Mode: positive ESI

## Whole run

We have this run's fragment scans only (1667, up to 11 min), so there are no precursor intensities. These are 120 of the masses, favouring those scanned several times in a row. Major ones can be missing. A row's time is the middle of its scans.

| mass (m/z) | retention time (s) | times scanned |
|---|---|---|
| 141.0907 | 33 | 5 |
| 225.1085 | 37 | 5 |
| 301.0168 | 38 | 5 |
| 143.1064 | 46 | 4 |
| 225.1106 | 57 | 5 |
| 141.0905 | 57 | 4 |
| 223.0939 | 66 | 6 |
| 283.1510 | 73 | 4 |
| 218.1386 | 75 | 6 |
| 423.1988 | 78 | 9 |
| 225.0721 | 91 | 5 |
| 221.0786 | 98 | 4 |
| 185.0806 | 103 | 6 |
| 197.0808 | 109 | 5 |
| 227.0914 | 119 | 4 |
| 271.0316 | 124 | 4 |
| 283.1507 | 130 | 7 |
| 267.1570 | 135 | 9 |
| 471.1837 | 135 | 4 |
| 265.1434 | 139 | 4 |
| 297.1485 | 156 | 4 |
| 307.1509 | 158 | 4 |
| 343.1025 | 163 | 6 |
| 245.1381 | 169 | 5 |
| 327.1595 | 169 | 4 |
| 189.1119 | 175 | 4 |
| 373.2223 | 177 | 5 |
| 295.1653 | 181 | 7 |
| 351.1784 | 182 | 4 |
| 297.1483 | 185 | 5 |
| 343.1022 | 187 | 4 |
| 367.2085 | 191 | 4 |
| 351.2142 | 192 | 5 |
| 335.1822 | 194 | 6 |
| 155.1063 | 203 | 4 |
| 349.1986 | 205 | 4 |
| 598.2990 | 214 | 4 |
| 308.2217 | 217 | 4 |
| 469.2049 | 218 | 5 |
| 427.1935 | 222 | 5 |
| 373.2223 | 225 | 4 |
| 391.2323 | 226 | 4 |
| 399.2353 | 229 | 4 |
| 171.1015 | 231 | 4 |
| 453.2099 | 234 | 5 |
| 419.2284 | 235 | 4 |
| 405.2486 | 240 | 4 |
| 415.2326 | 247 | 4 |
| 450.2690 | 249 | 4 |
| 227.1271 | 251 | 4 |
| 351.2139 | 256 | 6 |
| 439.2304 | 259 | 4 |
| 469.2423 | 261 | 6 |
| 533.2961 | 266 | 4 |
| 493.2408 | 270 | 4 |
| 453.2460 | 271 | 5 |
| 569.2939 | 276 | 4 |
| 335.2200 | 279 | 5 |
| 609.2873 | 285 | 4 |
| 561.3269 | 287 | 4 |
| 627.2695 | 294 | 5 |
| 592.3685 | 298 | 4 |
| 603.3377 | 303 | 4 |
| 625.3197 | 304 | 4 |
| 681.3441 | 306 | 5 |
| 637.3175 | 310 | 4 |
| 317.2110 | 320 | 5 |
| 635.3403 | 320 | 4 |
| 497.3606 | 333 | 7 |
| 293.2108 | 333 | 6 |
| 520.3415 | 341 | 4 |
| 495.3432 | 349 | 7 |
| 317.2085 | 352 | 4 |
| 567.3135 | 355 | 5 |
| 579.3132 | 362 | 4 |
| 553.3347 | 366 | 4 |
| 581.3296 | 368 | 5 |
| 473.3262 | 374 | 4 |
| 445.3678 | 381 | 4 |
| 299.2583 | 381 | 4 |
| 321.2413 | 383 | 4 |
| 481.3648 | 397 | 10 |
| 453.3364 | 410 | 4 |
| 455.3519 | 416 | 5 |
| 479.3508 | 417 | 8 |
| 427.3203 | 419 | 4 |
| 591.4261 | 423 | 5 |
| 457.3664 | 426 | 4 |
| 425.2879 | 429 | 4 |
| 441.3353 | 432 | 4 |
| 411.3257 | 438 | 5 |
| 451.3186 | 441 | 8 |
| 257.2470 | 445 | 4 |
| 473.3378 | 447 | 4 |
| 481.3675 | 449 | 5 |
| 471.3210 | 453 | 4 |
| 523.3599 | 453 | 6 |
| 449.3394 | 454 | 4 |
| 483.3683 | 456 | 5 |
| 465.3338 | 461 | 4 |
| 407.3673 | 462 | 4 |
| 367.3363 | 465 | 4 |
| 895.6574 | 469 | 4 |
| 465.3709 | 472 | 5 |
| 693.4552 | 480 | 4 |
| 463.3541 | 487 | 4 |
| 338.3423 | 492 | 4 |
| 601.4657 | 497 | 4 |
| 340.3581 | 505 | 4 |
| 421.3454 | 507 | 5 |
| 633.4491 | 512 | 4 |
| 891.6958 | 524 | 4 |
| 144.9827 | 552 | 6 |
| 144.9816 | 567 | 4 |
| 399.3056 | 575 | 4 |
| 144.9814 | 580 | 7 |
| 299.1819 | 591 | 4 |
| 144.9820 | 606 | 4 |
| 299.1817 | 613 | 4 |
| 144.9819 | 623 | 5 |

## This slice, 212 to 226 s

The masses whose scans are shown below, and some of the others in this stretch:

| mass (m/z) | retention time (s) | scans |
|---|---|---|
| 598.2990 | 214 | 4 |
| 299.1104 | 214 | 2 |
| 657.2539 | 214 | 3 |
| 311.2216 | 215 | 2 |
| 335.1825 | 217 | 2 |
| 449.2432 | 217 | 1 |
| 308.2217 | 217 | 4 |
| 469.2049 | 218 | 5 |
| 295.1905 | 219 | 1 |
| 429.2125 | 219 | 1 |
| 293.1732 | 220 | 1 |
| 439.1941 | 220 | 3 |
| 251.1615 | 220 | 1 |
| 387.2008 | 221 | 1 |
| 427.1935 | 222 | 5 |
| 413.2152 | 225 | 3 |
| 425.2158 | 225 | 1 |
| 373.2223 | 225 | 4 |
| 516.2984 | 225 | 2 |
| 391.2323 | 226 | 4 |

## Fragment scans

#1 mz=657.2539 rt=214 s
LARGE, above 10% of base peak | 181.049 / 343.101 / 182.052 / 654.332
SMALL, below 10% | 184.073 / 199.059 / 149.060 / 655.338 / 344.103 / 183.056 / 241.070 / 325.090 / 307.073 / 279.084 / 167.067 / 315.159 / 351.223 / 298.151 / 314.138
Ion C34H41O13+, likely [M+H]+ of C34H40O13; structure open. Confidence 0.78.
Chance of each structure for C34H40O13 [M+H]+:
- COc1cc(C(=O)OCC2OC(OC(CCc3ccc(O)cc3)CC(=O)CCc3ccc(O)cc3)C(O)C(O)C2O)cc(OC)c1O (in silico), p=12%
- none of these, p=88%
Annotated peaks:
- 343.101 = C15H19O9+
- 199.059 = C9H11O5+
- 181.049 = C9H9O4+
- 149.060 = C9H9O2+

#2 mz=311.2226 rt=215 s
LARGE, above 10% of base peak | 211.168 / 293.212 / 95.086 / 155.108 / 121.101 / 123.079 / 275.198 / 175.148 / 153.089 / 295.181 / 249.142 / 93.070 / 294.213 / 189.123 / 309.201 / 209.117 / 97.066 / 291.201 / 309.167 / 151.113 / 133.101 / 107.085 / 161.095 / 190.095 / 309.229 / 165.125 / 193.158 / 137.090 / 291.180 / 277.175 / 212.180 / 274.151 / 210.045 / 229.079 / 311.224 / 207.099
Ion formula probably C18H31O4+.

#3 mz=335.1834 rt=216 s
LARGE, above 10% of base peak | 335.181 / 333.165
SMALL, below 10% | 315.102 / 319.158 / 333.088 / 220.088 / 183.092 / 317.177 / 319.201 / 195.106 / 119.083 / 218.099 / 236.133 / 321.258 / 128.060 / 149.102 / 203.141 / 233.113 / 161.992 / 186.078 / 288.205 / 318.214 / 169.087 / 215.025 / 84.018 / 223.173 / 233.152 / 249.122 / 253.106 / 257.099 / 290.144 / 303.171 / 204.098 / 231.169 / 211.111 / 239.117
Ion formula probably C17H28NaO5+.

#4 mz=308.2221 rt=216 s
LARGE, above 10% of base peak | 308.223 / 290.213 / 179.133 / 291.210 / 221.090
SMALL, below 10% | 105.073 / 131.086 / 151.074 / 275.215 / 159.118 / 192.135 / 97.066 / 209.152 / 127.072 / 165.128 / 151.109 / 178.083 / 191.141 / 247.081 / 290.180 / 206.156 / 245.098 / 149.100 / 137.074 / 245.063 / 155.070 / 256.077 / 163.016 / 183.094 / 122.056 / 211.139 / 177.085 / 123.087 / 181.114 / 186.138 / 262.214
Ion formula probably C18H30NO3+.

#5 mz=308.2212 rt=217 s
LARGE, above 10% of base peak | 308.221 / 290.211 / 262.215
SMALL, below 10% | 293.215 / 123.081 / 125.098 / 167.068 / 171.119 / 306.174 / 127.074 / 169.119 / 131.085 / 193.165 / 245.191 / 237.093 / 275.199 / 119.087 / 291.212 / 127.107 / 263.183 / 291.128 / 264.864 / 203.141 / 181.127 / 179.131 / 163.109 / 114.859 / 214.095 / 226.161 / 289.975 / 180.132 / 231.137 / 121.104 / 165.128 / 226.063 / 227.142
Ion formula probably C18H30NO3+.

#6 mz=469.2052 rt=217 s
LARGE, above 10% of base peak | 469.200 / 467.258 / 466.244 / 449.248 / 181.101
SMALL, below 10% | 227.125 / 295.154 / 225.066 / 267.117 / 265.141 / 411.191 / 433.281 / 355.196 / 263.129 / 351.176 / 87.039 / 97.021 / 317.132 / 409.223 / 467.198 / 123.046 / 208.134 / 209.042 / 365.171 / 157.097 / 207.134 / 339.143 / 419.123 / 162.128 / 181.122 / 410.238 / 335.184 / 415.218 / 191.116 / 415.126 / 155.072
Small ions: 162.128 C11H16N+, 157.097 C7H13N2O2+.

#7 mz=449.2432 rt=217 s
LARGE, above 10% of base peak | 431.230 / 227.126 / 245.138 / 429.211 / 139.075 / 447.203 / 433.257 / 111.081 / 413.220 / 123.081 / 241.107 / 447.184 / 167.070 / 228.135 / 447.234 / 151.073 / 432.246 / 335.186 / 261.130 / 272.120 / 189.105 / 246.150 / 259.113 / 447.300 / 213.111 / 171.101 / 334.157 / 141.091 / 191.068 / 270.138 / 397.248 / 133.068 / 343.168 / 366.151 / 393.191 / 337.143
Losses from the precursor: 2 H2O to 413.220. Small ions: 167.070 C9H11O3+, 141.091 C8H13O2+, 111.081 C7H11O+.

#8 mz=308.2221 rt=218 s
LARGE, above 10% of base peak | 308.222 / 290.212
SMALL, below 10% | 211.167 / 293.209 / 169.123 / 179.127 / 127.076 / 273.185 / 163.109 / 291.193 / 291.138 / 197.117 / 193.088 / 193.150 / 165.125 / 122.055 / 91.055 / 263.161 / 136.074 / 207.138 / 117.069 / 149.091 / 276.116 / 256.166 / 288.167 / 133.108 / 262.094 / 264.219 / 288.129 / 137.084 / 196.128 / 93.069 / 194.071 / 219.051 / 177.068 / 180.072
Ion formula C18H30NO3+; adduct and structure open.

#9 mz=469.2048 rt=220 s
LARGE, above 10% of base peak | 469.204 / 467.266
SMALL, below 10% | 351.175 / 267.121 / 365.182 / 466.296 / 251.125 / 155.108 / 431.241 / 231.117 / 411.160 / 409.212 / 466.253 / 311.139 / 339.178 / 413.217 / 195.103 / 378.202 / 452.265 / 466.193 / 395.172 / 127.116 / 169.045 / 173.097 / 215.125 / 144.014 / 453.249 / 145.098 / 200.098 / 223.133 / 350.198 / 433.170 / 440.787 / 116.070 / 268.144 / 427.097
Small ions: 116.070 C5H10NO2+.

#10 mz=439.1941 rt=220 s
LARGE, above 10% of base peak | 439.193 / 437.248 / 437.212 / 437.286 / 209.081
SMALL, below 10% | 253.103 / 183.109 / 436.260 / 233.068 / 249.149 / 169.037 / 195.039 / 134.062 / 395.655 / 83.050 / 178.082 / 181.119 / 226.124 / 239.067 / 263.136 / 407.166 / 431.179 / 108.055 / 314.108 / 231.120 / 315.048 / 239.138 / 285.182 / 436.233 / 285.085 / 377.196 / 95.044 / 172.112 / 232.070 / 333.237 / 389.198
Losses from the precursor: CH4O to 407.166. Small ions: 172.112 C12H14N+, 108.055 C5H6N3+, 83.050 C5H7O+.

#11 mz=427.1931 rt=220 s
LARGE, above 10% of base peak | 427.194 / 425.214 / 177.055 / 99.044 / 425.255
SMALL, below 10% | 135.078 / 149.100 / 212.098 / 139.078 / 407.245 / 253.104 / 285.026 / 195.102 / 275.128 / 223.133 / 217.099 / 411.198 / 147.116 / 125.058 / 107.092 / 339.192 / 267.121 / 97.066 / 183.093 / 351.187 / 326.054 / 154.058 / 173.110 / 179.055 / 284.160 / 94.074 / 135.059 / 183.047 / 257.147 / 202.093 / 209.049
Ion formula probably C19H32NaO9+. Another ion of the same compound would help confirm this.

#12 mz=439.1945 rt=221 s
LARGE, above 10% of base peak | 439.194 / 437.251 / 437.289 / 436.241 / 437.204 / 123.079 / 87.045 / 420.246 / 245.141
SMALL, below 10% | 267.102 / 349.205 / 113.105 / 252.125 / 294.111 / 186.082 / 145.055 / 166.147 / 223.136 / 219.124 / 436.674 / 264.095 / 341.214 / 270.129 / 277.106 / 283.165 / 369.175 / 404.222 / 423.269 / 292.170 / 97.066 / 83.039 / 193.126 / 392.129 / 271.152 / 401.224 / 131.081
Small ions: 131.081 C5H11N2O2+, 87.045 C4H7O2+.

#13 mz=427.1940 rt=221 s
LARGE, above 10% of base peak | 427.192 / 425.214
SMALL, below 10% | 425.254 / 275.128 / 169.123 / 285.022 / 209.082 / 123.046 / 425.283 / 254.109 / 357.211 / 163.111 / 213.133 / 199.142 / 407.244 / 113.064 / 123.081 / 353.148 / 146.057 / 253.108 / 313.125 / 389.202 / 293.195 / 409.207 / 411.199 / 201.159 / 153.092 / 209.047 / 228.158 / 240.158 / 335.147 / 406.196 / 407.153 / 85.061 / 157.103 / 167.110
Ion formula probably C19H32NaO9+. Another ion of the same compound would help confirm this.

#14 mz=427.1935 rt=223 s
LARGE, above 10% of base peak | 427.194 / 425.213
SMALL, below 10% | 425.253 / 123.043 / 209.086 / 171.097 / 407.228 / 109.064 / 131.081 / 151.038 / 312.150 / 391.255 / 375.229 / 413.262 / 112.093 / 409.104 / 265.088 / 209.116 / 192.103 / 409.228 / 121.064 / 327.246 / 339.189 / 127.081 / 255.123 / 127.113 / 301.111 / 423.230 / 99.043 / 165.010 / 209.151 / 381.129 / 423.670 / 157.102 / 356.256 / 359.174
Ion formula C19H32NaO9+; adduct and structure open. Another ion of the same compound would help confirm this.

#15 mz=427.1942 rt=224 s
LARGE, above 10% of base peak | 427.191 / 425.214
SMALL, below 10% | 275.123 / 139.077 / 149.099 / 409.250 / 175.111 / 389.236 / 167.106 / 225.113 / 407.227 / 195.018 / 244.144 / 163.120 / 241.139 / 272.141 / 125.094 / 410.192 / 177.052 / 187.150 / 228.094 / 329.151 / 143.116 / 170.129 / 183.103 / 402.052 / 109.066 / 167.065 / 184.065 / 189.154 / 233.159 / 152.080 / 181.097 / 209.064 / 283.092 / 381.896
Ion formula C19H32NaO9+; adduct and structure open. Another ion of the same compound would help confirm this.

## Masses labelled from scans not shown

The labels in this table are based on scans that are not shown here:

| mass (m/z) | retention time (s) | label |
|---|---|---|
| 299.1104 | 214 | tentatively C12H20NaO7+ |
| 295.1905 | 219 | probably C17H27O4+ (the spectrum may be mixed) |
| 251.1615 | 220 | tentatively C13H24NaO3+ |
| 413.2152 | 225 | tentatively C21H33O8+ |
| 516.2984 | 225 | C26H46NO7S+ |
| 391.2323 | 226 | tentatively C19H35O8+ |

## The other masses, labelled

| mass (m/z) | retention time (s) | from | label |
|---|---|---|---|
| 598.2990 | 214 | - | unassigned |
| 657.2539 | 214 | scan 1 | probably C34H40O13 [M+H]+ |
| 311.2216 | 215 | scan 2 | tentatively C18H31O4+ |
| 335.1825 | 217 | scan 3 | tentatively C17H28NaO5+ |
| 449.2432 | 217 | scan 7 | unassigned |
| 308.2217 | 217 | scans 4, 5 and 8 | tentatively C18H30NO3+ |
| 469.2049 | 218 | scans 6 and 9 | unassigned |
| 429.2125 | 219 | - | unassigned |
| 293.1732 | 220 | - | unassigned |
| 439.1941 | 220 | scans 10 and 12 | unassigned |
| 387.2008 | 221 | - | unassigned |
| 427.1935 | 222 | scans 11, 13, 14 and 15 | tentatively C19H32NaO9+ |
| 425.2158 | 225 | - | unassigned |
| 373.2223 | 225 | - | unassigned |